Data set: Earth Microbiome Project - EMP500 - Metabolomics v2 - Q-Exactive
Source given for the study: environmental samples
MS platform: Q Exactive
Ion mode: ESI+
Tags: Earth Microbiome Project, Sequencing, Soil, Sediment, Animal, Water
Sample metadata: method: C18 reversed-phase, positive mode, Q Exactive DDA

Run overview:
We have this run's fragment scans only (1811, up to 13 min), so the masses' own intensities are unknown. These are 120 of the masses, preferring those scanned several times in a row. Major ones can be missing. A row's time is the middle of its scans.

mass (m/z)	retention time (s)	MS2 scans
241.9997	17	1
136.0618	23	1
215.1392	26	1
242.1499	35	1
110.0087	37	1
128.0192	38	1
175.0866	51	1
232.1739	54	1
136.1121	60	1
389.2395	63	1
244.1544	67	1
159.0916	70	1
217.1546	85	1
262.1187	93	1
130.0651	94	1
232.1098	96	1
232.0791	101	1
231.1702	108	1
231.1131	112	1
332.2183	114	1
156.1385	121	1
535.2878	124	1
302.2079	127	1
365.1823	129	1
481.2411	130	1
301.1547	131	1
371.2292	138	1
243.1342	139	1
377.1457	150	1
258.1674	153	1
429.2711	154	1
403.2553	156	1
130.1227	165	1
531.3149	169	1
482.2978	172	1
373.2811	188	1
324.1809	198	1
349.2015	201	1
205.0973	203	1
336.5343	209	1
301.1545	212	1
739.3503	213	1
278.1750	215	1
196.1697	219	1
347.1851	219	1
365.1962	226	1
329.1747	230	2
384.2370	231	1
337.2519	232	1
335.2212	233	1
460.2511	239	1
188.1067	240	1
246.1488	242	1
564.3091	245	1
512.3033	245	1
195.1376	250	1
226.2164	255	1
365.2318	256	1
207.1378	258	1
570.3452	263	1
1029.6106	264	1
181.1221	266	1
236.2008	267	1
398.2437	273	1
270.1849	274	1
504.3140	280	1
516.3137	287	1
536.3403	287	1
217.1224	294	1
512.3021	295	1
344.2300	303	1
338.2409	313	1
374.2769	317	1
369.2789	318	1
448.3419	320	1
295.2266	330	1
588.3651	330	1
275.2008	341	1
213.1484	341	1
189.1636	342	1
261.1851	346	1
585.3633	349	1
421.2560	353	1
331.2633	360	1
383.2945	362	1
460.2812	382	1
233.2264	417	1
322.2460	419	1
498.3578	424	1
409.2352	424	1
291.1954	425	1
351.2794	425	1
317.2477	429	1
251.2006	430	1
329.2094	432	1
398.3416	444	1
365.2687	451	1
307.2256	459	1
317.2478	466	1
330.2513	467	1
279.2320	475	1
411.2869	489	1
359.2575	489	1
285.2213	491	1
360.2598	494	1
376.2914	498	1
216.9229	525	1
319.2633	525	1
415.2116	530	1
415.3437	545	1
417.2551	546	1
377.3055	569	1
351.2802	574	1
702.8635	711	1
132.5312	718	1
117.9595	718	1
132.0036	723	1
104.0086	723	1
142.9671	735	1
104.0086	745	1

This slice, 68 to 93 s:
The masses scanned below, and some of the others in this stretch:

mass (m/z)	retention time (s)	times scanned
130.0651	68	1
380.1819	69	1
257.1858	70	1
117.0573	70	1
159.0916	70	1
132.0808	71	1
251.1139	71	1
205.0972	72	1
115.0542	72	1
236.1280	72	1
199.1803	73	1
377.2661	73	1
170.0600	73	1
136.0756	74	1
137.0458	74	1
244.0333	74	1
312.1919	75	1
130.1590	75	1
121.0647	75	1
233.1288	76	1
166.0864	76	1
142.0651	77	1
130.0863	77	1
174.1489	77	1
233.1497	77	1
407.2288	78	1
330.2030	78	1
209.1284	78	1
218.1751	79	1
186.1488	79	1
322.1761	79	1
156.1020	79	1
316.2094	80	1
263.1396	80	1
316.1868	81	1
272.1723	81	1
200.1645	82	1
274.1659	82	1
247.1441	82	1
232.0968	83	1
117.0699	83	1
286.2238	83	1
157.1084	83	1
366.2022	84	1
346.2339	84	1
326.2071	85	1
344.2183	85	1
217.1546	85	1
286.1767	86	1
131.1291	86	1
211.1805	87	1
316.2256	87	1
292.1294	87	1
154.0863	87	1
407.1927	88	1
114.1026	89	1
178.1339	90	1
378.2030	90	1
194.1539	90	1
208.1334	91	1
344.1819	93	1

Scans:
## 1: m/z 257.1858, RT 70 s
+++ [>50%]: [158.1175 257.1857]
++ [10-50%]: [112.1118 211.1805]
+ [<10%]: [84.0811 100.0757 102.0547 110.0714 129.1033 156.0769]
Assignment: Likely formula C13H24N2O3 ([M+H]+, ion C13H25N2O3+). Confidence 0.94.
Fragment ions: m/z 257.1857 C13H25N2O3+ (precursor); m/z 211.1805 C12H23N2O+ loss of CH2O2; m/z 158.1175 C8H16NO2+ loss of C5H9NO; m/z 112.1118 C7H14N+; m/z 102.0547 C4H8NO2+; m/z 100.0757 C5H10NO+; m/z 84.0811 C5H10N+
Candidates for C13H24N2O3 [M+H]+, with the chance of each: CC(C)CC(NC(C)C(=O)N1CCCC1)C(=O)O: 42%; not listed: 58%

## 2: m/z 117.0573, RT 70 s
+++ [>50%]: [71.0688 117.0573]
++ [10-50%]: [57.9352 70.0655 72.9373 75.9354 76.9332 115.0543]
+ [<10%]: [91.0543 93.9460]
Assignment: No annotation.

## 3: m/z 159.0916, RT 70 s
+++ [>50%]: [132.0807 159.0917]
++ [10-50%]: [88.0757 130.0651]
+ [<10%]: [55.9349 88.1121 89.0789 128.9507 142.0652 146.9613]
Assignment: Likely formula C10H10N2 ([M+H]+, ion C10H11N2+). Confidence 0.88.
Fragment ions: m/z 159.0917 C10H11N2+ (precursor); m/z 142.0652 C10H8N+ loss of NH3; m/z 132.0807 C9H10N+ loss of HCN; m/z 130.0651 C9H8N+ loss of CH3N

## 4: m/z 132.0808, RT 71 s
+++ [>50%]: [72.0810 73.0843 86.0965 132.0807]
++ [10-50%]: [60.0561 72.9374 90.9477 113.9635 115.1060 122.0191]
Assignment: Best ion formula, uncertain: C9H10N+. Some main peaks are unassigned, so the spectrum may be mixed.

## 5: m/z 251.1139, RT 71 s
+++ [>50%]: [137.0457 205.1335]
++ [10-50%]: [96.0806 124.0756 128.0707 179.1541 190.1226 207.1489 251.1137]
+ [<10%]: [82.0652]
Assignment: Likely formula C11H14N4O3 ([M+H]+, ion C11H15N4O3+). Confidence 0.81.
Fragment ions: m/z 251.1137 C11H15N4O3+ (precursor); m/z 137.0457 C5H5N4O+; m/z 128.0707 C6H10NO2+; m/z 124.0756 C7H10NO+; m/z 96.0806 C6H10N+; m/z 82.0652 C5H8N+
Candidates for C11H14N4O3 [M+H]+, with the chance of each: Aristeromycin M, CC1CC(n2cnc3c(=O)[nH]cnc32)C(O)C1O: 4%; O=c1[nH]cnc2c1ncn2C1CC(CO)C1CO: 4%; O=c1[nH]cnc2c1ncn2CC1(CO)CC1CO: 3%; not listed: 89%

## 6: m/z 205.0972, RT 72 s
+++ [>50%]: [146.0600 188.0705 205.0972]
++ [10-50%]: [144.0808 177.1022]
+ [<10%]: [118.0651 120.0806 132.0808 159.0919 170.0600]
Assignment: C11H12N2O2, seen as [M+H]+. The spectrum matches Tryptophan, NC(Cc1c[nH]c2ccccc12)C(=O)O (MSI level 2). Alternative with the same formula: O=C(O)CNCc1c[nH]c2ccccc12.
Fragment ions: m/z 205.0972 C11H13N2O2+ (precursor); m/z 188.0705 C11H10NO2+ loss of NH3; m/z 170.0600 C11H8NO+ loss of H2O + NH3; m/z 159.0919 C10H11N2+ loss of CH2O2; m/z 146.0600 C9H8NO+ loss of C2H5NO; m/z 144.0808 C10H10N+ loss of CH3NO2; m/z 132.0808 C9H10N+ loss of C2H3NO2; m/z 118.0651 C8H8N+ loss of C3H5NO2

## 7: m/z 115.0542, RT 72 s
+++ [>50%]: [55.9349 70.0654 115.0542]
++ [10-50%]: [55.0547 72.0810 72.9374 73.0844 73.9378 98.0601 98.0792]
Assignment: Reads as inorganic or metal-containing ion. A better scan would help confirm this. Confidence 0.78.

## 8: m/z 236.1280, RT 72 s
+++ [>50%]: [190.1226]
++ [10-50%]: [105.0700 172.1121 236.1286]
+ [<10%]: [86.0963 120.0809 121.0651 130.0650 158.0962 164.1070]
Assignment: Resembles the [M+H]+ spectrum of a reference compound (CC(O)CNC(Cc1ccccc1)C(=O)O, m/z 224.1281); the precursor differs by +C. Likely C13H17NO3, observed as [M+H]+. The scaffold is a hypothesis.
Fragment ions: m/z 236.1286 C13H18NO3+ (precursor); m/z 190.1226 C12H16NO+ loss of CH2O2; m/z 172.1121 C12H14N+ loss of CH2O2 + H2O; m/z 130.0650 C9H8N+; m/z 120.0809 C8H10N+; m/z 105.0700 C8H9+

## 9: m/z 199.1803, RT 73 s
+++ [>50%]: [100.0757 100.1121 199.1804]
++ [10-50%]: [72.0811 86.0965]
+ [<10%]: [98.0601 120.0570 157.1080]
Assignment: Composition C11H23N2O+; not identified further. Confidence 0.99.
Fragment ions: m/z 199.1804 C11H23N2O+ (precursor); m/z 100.1121 C6H14N+ loss of C5H9NO; m/z 100.0757 C5H10NO+ loss of C6H13N; m/z 98.0601 C5H8NO+; m/z 86.0965 C5H12N+; m/z 72.0811 C4H10N+

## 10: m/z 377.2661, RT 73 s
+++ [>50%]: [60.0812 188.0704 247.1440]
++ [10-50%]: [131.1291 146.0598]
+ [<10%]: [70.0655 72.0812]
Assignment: Small ions: 131.1291 C5H15N4+, 72.0812 C4H10N+, 70.0655 C4H8N+, 60.0812 C3H10N+.

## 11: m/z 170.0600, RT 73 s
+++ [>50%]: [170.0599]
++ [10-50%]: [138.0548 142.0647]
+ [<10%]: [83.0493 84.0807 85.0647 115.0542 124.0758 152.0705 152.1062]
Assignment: Likely formula C11H7NO ([M+H]+, ion C11H8NO+).

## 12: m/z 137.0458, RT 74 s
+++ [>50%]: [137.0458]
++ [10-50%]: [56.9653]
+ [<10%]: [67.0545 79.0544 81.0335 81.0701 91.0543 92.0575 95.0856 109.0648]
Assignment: Composition C5H5N4O+; not identified further. A better scan would help confirm this.

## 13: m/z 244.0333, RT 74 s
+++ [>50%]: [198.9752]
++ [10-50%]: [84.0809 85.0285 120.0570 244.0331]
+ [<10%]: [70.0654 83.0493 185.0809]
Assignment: Likely formula C10H14BrNO ([M+H]+, ion C10H15BrNO+). Confidence 0.91.
Fragment ions: m/z 244.0331 C10H15BrNO+ (precursor); m/z 198.9752 C8H8BrO+ loss of C2H7N; m/z 120.0570 C8H8O+•; m/z 84.0809 C5H10N+; m/z 83.0493 C5H7O+; m/z 70.0654 C4H8N+
Candidates for C10H14BrNO [M+H]+, with the chance of each: 2-bromo-4-[2-(dimethylamino)ethyl]phenol, CN(C)CCc1ccc(O)c(Br)c1 (in silico): 12%; not listed: 88%

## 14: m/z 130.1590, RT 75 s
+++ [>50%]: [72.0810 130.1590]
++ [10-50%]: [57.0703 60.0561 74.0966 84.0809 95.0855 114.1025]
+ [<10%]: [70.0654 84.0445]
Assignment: Composition C8H20N+; not identified further. Confidence 1.00. Class: Organonitrogen compounds.
Fragment ions: m/z 130.1590 C8H20N+ (precursor); m/z 74.0966 C4H12N+ loss of C4H8; m/z 72.0810 C4H10N+ loss of C4H10; m/z 57.0703 C4H9+ loss of C4H11N

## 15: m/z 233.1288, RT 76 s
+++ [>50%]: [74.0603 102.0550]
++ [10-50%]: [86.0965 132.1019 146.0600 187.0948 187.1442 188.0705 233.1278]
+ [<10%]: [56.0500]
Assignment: Likely formula C13H16N2O2 ([M+H]+, ion C13H17N2O2+). Confidence 0.88.
Fragment ions: m/z 233.1278 C13H17N2O2+ (precursor); m/z 188.0705 C11H10NO2+ loss of C2H7N; m/z 146.0600 C9H8NO+ loss of C4H9NO; m/z 102.0550 C4H8NO2+; m/z 86.0965 C5H12N+; m/z 74.0603 C3H8NO+; m/z 56.0500 C3H6N+
Candidates for C13H16N2O2 [M+H]+, with the chance of each: 2-(dimethylamino)-3-(1H-indol-3-yl)propanoic acid, CN(C)C(Cc1c[nH]c2ccccc12)C(=O)O: 28%; not listed: 72%

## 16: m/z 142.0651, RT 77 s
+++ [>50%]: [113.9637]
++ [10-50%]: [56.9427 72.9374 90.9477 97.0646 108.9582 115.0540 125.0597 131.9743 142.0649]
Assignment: Best ion formula, uncertain: C10H8N+. May be an in-source fragment. Some main peaks are unassigned, so the spectrum may be mixed.

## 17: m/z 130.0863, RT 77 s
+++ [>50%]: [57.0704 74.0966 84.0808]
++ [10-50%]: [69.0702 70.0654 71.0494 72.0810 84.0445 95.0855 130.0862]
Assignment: Likely formula C6H11NO2 ([M+H]+, ion C6H12NO2+). Confidence 0.87.
Fragment ions: m/z 130.0862 C6H12NO2+ (precursor); m/z 84.0808 C5H10N+ loss of CH2O2; m/z 84.0445 C4H6NO+ loss of C2H6O; m/z 74.0966 C4H12N+ loss of C2O2; m/z 72.0810 C4H10N+ loss of C2H2O2; m/z 71.0494 C4H7O+ loss of C2H5NO; m/z 70.0654 C4H8N+ loss of C2H4O2; m/z 69.0702 C5H9+ loss of CH3NO2; m/z 57.0704 C4H9+ loss of C2H3NO2
Candidates for C6H11NO2 [M+H]+, with the chance of each: Pipecolic acid, O=C(O)C1CCCCN1: 20%; cycloleucine, NC1(C(=O)O)CCCC1: 4%; 2-imino-3-methylpentanoic acid, CCC(C)C(=N)C(=O)O: 4%; N-(2-methylpropyl)-2-oxoacetamide, CC(C)CNC(=O)C=O: 3%; not listed: 69%

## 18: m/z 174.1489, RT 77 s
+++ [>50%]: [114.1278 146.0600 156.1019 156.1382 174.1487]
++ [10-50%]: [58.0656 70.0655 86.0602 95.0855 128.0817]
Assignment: Likely formula C9H19NO2 ([M+H]+, ion C9H20NO2+). Confidence 0.83.
Fragment ions: m/z 174.1487 C9H20NO2+ (precursor); m/z 156.1382 C9H18NO+ loss of H2O; m/z 114.1278 C7H16N+ loss of C2H4O2; m/z 95.0855 C7H11+; m/z 86.0602 C4H8NO+ loss of C5H12O; m/z 70.0655 C4H8N+; m/z 58.0656 C3H8N+

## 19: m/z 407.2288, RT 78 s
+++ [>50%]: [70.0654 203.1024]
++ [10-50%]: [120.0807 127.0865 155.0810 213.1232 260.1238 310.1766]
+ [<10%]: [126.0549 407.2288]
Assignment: Likely formula C20H30N4O5 ([M+H]+, ion C20H31N4O5+). Confidence 0.82.
Fragment ions: m/z 407.2288 C20H31N4O5+ (precursor); m/z 310.1766 C15H24N3O4+ loss of C5H7NO; m/z 260.1238 C10H18N3O5+; m/z 213.1232 C10H17N2O3+; m/z 203.1024 C8H15N2O4+; m/z 155.0810 C7H11N2O2+; m/z 127.0865 C6H11N2O+; m/z 126.0549 C6H8NO2+; m/z 120.0807 C8H10N+; m/z 70.0654 C4H8N+
Candidates for C20H30N4O5 [M+H]+, with the chance of each: O=C(O)C1CCCN1C(=O)C1CCCN1C(=O)C1CCCN1C(=O)C1CCCN1 (in silico): 18%; O=C(OC(=O)C1CCCN1C(=O)C1CCCN1)C1CCCN1C(=O)C1CCCN1: 7%; not listed: 75%

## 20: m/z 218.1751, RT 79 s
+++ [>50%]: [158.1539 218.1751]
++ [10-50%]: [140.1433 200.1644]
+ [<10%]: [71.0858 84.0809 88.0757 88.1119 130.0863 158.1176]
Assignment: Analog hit: a known compound | CCCCCCCNC(CO)C(=O)O | [M+H]+ | delta +14.0157 | +CH2. Likely C11H23NO3, observed as [M+H]+. Probably one more CH2 (methylated form or homolog); the site is not known. The scaffold is a hypothesis.
Fragment ions: m/z 218.1751 C11H24NO3+ (precursor); m/z 200.1644 C11H22NO2+ loss of H2O; m/z 158.1539 C9H20NO+ loss of C2H4O2; m/z 140.1433 C9H18N+ loss of C2H6O3; m/z 88.0757 C4H10NO+; m/z 84.0809 C5H10N+; m/z 71.0858 C5H11+

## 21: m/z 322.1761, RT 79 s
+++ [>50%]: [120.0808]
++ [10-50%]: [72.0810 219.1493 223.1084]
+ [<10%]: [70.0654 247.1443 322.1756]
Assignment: [M+H]+ of C16H23N3O4; probably Val-Phe-Gly, CC(C)C(N)C(=O)NC(Cc1ccccc1)C(=O)NCC(=O)O or a near isomer. Confidence 0.73. Class: Polypeptides.
Fragment ions: m/z 322.1756 C16H24N3O4+ (precursor); m/z 247.1443 C14H19N2O2+ loss of C2H5NO2; m/z 223.1084 C11H15N2O3+ loss of C5H9NO; m/z 219.1493 C13H19N2O+; m/z 120.0808 C8H10N+; m/z 72.0810 C4H10N+; m/z 70.0654 C4H8N+

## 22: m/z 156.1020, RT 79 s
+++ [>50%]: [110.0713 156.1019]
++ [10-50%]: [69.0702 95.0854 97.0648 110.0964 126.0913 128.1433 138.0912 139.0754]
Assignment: Composition C8H14NO2+; not identified further. Confidence 0.91.
Fragment ions: m/z 156.1019 C8H14NO2+ (precursor); m/z 139.0754 C8H11O2+ loss of NH3; m/z 138.0912 C8H12NO+ loss of H2O; m/z 126.0913 C7H12NO+ loss of CH2O; m/z 110.0964 C7H12N+ loss of CH2O2; m/z 97.0648 C6H9O+ loss of C2H5NO; m/z 95.0854 C7H11+ loss of CH3NO2; m/z 69.0702 C5H9+ loss of C3H5NO2

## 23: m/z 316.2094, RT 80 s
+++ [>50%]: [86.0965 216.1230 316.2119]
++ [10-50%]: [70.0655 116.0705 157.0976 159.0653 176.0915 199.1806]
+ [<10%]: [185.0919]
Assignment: Small ions: 116.0705 C5H10NO2+, 86.0965 C5H12N+, 70.0655 C4H8N+. Often a marker: 86.0965 (leucine or isoleucine immonium), 70.0655 (proline immonium); isomers are possible.

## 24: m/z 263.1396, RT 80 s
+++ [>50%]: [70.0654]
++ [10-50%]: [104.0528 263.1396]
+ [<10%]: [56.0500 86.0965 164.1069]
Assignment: [M+H]+ of C14H18N2O3; a weak lead is Prolylyphenylalanine, O=C(O)C(Cc1ccccc1)NC(=O)C1CCCN1 or something close to it. Confidence 0.67.
Fragment ions: m/z 263.1396 C14H19N2O3+ (precursor); m/z 164.1069 C10H14NO+ loss of C4H5NO2; m/z 86.0965 C5H12N+; m/z 70.0654 C4H8N+; m/z 56.0500 C3H6N+

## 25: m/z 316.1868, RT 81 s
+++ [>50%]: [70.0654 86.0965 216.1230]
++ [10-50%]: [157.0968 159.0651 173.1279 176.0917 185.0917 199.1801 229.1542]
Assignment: Likely formula C14H25N3O5 ([M+H]+, ion C14H26N3O5+). Confidence 0.97.
Fragment ions: m/z 229.1542 C11H21N2O3+ loss of C3H5NO2; m/z 216.1230 C10H18NO4+; m/z 199.1801 C11H23N2O+; m/z 185.0917 C8H13N2O3+; m/z 176.0917 C7H14NO4+; m/z 173.1279 C8H17N2O2+; m/z 159.0651 C7H11O4+; m/z 157.0968 C7H13N2O2+; m/z 86.0965 C5H12N+; m/z 70.0654 C4H8N+
Candidates for C14H25N3O5 [M+H]+, with the chance of each: Ser-Pro-Ile, CCC(C)C(NC(=O)C1CCCN1C(=O)C(N)CO)C(=O)O: 7%; Ser-Pro-Leu, CC(C)CC(NC(=O)C1CCCN1C(=O)C(N)CO)C(=O)O: 5%; not listed: 88%

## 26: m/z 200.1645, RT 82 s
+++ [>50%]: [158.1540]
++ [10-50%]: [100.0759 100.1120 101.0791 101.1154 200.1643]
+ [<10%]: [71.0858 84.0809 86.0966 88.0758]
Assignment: Elutes with scan 20, and together they fit one molecule, C11H23NO3, as [M+H]+ there and [M+H-H2O]+ here. The ion is then C11H22NO2+.
Fragment ions: m/z 200.1643 C11H22NO2+ (precursor); m/z 158.1540 C9H20NO+ loss of C2H2O; m/z 100.1120 C6H14N+; m/z 100.0759 C5H10NO+; m/z 88.0758 C4H10NO+; m/z 86.0966 C5H12N+; m/z 84.0809 C5H10N+; m/z 71.0858 C5H11+

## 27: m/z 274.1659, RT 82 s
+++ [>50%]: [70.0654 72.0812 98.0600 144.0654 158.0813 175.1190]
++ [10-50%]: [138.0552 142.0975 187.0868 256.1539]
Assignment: Small ions: 158.0813 C7H12NO3+, 144.0654 C6H10NO3+, 142.0975 C6H12N3O+, 98.0600 C5H8NO+, 72.0812 C4H10N+, 70.0654 C4H8N+. Often a marker: 70.0654 (proline immonium); isomers are possible.

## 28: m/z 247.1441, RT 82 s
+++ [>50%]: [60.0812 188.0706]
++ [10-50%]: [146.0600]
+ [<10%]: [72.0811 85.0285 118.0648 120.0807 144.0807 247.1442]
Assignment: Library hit: Hypaphorine; C14H18N2O2; [M+H]+; C[N+](C)(C)C(Cc1c[nH]c2ccccc12)C(=O)[O-].
Fragment ions: m/z 247.1442 C14H19N2O2+ (precursor); m/z 188.0706 C11H10NO2+ loss of C3H9N; m/z 146.0600 C9H8NO+; m/z 144.0807 C10H10N+; m/z 118.0648 C8H8N+ from *c1c[nH]c2ccccc12; m/z 60.0812 C3H10N+ protonated trimethylamine

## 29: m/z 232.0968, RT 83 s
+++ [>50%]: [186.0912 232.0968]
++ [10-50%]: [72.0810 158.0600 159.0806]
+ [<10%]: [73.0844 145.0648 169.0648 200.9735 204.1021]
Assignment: Composition C13H14NO3+; not identified further. Confidence 0.99.
Fragment ions: m/z 232.0968 C13H14NO3+ (precursor); m/z 204.1021 C12H14NO2+ loss of CO; m/z 186.0912 C12H12NO+ loss of CH2O2; m/z 169.0648 C12H9O+ loss of CH5NO2; m/z 159.0806 C11H11O+ loss of C2H3NO2; m/z 158.0600 C10H8NO+ loss of C3H6O2; m/z 145.0648 C10H9O+ loss of C3H5NO2

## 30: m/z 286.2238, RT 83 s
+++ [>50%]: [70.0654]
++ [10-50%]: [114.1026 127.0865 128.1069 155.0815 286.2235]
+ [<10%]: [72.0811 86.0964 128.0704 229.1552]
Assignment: Best ion formula, uncertain: C13H28N5O2+. This spectrum alone may not be enough to confirm it. Confidence 0.61.
Fragment ions: m/z 286.2235 C13H28N5O2+ (precursor); m/z 155.0815 C7H11N2O2+; m/z 128.1069 C7H14NO+; m/z 128.0704 C6H10NO2+; m/z 127.0865 C6H11N2O+; m/z 114.1026 C5H12N3+; m/z 86.0964 C5H12N+; m/z 72.0811 C4H10N+; m/z 70.0654 C4H8N+

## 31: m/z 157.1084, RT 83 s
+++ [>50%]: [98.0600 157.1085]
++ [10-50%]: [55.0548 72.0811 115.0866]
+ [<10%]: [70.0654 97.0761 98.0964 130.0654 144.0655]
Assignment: Likely formula C6H12N4O ([M+H]+, ion C6H13N4O+). Confidence 0.89.
Fragment ions: m/z 157.1085 C6H13N4O+ (precursor); m/z 115.0866 C5H11N2O+ loss of CH2N2; m/z 98.0600 C5H8NO+ loss of CH5N3; m/z 97.0761 C5H9N2+ loss of CH4N2O; m/z 72.0811 C4H10N+ loss of C2H3N3O; m/z 70.0654 C4H8N+ loss of C2H5N3O; m/z 55.0548 C4H7+
Candidates for C6H12N4O [M+H]+, with the chance of each: N-(diaminomethylidene)pyrrolidine-1-carboxamide, NC(N)=NC(=O)N1CCCC1: 13%; CC(C)=COC(=N)N=C(N)N (in silico): 3%; not listed: 84%

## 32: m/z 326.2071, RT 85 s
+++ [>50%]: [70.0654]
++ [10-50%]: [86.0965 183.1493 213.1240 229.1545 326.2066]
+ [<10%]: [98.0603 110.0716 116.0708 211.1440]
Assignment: Likely formula C16H27N3O4 ([M+H]+, ion C16H28N3O4+). Confidence 0.96.
Fragment ions: m/z 326.2066 C16H28N3O4+ (precursor); m/z 229.1545 C11H21N2O3+ loss of C5H7NO; m/z 213.1240 C10H17N2O3+; m/z 211.1440 C11H19N2O2+; m/z 183.1493 C10H19N2O+; m/z 116.0708 C5H10NO2+; m/z 110.0716 C5H8N3+; m/z 98.0603 C5H8NO+; m/z 86.0965 C5H12N+; m/z 70.0654 C4H8N+
Candidates for C16H27N3O4 [M+H]+, with the chance of each: Pro-Ile-Pro, CCC(C)C(NC(=O)C1CCCN1)C(=O)N1CCCC1C(=O)O: 15%; Ile-Pro-Pro, CCC(C)C(N)C(=O)N1CCCC1C(=O)N1CCCC1C(=O)O: 8%; Pro-Leu-Pro, CC(C)CC(NC(=O)C1CCCN1)C(=O)N1CCCC1C(=O)O: 7%; not listed: 70%

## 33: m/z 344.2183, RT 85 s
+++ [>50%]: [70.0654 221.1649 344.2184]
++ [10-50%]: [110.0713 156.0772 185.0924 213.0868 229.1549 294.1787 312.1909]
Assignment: Likely formula C16H29N3O5 ([M+H]+, ion C16H30N3O5+). Confidence 0.94.
Fragment ions: m/z 344.2184 C16H30N3O5+ (precursor); m/z 312.1909 C15H26N3O4+ loss of CH4O; m/z 229.1549 C11H21N2O3+; m/z 221.1649 C13H21N2O+; m/z 213.0868 C9H13N2O4+; m/z 185.0924 C8H13N2O3+; m/z 156.0772 C6H10N3O2+; m/z 110.0713 C5H8N3+; m/z 70.0654 C4H8N+

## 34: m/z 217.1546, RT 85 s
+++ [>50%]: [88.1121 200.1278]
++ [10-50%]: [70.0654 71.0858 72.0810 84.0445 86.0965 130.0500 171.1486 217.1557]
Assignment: Likely formula C10H20N2O3 ([M+H]+, ion C10H21N2O3+). Confidence 0.96. Class: Carboxylic acids and derivatives.
Fragment ions: m/z 217.1557 C10H21N2O3+ (precursor); m/z 200.1278 C10H18NO3+ loss of NH3; m/z 171.1486 C9H19N2O+ loss of CH2O2; m/z 130.0500 C5H8NO3+ loss of C5H13N; m/z 88.1121 C5H14N+; m/z 86.0965 C5H12N+; m/z 84.0445 C4H6NO+; m/z 72.0810 C4H10N+; m/z 71.0858 C5H11+; m/z 70.0654 C4H8N+
Candidates for C10H20N2O3 [M+H]+, with the chance of each: 2-amino-5-oxo-5-(pentylamino)pentanoic acid, CCCCCNC(=O)CCC(N)C(=O)O: 17%; CC(C)CCNC(=O)CCC(N)C(=O)O (in silico): 8%; 2-amino-5-(2-methylbutylamino)-5-oxopentanoic acid, CCC(C)CNC(=O)CCC(N)C(=O)O (in silico): 5%; not listed: 70%

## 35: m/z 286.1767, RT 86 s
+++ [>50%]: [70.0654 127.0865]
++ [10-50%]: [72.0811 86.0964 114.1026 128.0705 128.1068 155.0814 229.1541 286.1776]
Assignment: Likely formula C13H23N3O4 ([M+H]+, ion C13H24N3O4+). Confidence 0.95.
Fragment ions: m/z 286.1776 C13H24N3O4+ (precursor); m/z 229.1541 C11H21N2O3+ loss of C2H3NO; m/z 155.0814 C7H11N2O2+; m/z 128.1068 C7H14NO+; m/z 128.0705 C6H10NO2+; m/z 127.0865 C6H11N2O+; m/z 114.1026 C5H12N3+; m/z 86.0964 C5H12N+; m/z 72.0811 C4H10N+; m/z 70.0654 C4H8N+
Candidates for C13H23N3O4 [M+H]+, with the chance of each: Gly-Pro-Ile, CCC(C)C(NC(=O)C1CCCN1C(=O)CN)C(=O)O: 15%; Gly-Pro-Leu, CC(C)CC(NC(=O)C1CCCN1C(=O)CN)C(=O)O: 10%; not listed: 75%

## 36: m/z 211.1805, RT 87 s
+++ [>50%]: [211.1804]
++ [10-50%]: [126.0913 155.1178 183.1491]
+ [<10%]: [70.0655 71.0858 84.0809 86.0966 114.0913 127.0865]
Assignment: Composition C12H23N2O+; not identified further. Confidence 0.99.
Fragment ions: m/z 211.1804 C12H23N2O+ (precursor); m/z 183.1491 C10H19N2O+ loss of C2H4; m/z 155.1178 C8H15N2O+ loss of C4H8; m/z 127.0865 C6H11N2O+ loss of C6H12; m/z 126.0913 C7H12NO+ loss of C5H11N; m/z 114.0913 C6H12NO+ loss of C6H11N; m/z 86.0966 C5H12N+; m/z 84.0809 C5H10N+; m/z 71.0858 C5H11+; m/z 70.0655 C4H8N+

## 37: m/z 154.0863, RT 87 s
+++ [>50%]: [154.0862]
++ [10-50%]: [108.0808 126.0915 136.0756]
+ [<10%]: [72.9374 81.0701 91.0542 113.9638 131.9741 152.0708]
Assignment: Composition C8H12NO2+; not identified further. Confidence 1.00.
Fragment ions: m/z 154.0862 C8H12NO2+ (precursor); m/z 136.0756 C8H10NO+ loss of H2O; m/z 126.0915 C7H12NO+ loss of CO; m/z 108.0808 C7H10N+ loss of CH2O2; m/z 91.0542 C7H7+ loss of CH5NO2; m/z 81.0701 C6H9+ loss of C2H3NO2

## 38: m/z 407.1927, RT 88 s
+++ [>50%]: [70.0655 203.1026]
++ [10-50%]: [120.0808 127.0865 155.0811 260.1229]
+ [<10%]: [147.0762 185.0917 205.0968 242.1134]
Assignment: Likely formula C19H26N4O6 ([M+H]+, ion C19H27N4O6+). Confidence 0.97. Class: Polypeptides.
Fragment ions: m/z 242.1134 C10H16N3O4+; m/z 205.0968 C11H13N2O2+; m/z 203.1026 C8H15N2O4+; m/z 185.0917 C8H13N2O3+; m/z 155.0811 C7H11N2O2+; m/z 147.0762 C5H11N2O3+; m/z 127.0865 C6H11N2O+; m/z 120.0808 C8H10N+; m/z 70.0655 C4H8N+
Candidates for C19H26N4O6 [M+H]+, with the chance of each: NCC(=O)NC(Cc1ccccc1)C(=O)N1CCCC1C(=O)NC(CO)C(=O)O (in silico): 22%; not listed: 78%

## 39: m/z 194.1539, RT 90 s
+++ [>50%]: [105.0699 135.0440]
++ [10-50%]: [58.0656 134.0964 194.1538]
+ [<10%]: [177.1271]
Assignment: Composition C12H20NO+; not identified further. Confidence 0.95.
Fragment ions: m/z 194.1538 C12H20NO+ (precursor); m/z 177.1271 C12H17O+ loss of NH3; m/z 134.0964 C9H12N+ loss of C3H8O; m/z 105.0699 C8H9+ loss of C4H11NO; m/z 58.0656 C3H8N+
Candidates for C12H19NO [M+H]+, with the chance of each: CCC(=O)C1=CCCCN2CCCC12 (in silico): 13%; CCC(=O)C1=CCCC2NC1CC2C (in silico): 4%; not listed: 83%

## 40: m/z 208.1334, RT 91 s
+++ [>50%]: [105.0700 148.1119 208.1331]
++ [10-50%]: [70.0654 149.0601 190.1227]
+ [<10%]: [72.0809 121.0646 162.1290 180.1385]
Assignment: Composition C12H18NO2+; not identified further. Confidence 1.00.
Fragment ions: m/z 208.1331 C12H18NO2+ (precursor); m/z 190.1227 C12H16NO+ loss of H2O; m/z 180.1385 C11H18NO+ loss of CO; m/z 149.0601 C9H9O2+ loss of C3H9N; m/z 148.1119 C10H14N+ loss of C2H4O2; m/z 121.0646 C8H9O+ loss of C4H9NO; m/z 105.0700 C8H9+; m/z 72.0809 C4H10N+; m/z 70.0654 C4H8N+

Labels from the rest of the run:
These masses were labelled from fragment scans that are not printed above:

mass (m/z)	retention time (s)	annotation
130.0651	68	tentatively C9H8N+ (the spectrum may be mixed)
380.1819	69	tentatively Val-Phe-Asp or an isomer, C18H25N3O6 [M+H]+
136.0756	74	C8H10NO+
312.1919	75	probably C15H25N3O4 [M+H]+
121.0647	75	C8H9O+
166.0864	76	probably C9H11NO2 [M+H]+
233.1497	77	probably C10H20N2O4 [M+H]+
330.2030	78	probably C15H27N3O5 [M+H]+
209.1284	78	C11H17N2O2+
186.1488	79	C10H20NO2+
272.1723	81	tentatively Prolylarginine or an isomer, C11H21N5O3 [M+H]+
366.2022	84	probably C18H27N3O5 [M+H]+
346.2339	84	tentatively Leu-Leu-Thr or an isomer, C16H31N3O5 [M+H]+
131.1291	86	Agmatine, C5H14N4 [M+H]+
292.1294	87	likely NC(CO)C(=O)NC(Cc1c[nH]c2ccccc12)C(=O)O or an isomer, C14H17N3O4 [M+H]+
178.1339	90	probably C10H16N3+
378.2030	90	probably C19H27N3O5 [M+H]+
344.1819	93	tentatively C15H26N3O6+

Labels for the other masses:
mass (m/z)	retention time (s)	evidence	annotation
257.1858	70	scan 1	probably C13H24N2O3 [M+H]+
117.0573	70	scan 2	unassigned
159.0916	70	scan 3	probably C10H10N2 [M+H]+
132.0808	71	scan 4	tentatively C9H10N+ (the spectrum may be mixed)
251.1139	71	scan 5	probably C11H14N4O3 [M+H]+
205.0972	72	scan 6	putatively Tryptophan or an isomer, C11H12N2O2 [M+H]+
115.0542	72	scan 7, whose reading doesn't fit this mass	unassigned
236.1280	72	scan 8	probably C13H17NO3 [M+H]+
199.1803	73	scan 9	C11H23N2O+
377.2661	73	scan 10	unassigned
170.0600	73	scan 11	probably C11H7NO [M+H]+
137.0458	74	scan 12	probably C5H5N4O+
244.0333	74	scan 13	probably C10H14BrNO [M+H]+
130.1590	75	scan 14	C8H20N+
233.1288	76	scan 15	probably C13H16N2O2 [M+H]+
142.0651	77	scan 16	tentatively C10H8N+ (the spectrum may be mixed)
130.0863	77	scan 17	probably C6H11NO2 [M+H]+
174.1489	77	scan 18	probably C9H19NO2 [M+H]+
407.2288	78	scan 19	probably C20H30N4O5 [M+H]+
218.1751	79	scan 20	probably C11H23NO3 [M+H]+
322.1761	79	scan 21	likely Val-Phe-Gly or an isomer, C16H23N3O4 [M+H]+
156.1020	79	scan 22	C8H14NO2+
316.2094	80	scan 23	unassigned
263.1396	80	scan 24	tentatively Prolylyphenylalanine or an isomer, C14H18N2O3 [M+H]+
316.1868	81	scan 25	probably C14H25N3O5 [M+H]+
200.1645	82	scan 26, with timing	probably [M+H-H2O]+ of the molecule that gives 218.1751 (C11H23NO3)
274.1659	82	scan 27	unassigned
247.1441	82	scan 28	putatively Hypaphorine, C14H18N2O2 [M+H]+
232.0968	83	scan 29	C13H14NO3+
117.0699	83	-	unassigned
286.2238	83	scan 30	tentatively C13H28N5O2+
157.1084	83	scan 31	probably C6H12N4O [M+H]+
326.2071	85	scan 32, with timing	probably [M+H-H2O]+ of the molecule that gives 344.2183 (C16H29N3O5)
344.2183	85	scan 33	probably C16H29N3O5 [M+H]+
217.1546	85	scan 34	probably C10H20N2O3 [M+H]+
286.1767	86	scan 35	probably C13H23N3O4 [M+H]+
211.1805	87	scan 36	C12H23N2O+
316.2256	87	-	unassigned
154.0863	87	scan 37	C8H12NO2+
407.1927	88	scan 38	probably C19H26N4O6 [M+H]+
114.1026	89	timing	probably [M+H-NH3]+ of the molecule that gives 131.1291 (Agmatine)
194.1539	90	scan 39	C12H20NO+
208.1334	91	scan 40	C12H18NO2+

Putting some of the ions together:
- At 79 s, 2 masses probably come from one molecule, C11H23NO3: 218.1751 [M+H]+ and 200.1645 [M+H-H2O]+.
- At 85 s, 2 masses probably come from one molecule, C16H29N3O5: 344.2183 [M+H]+ and 326.2071 [M+H-H2O]+.
- At 86 s, 2 masses probably come from one molecule, Agmatine (C5H14N4): 131.1291 [M+H]+ and 114.1026 [M+H-NH3]+.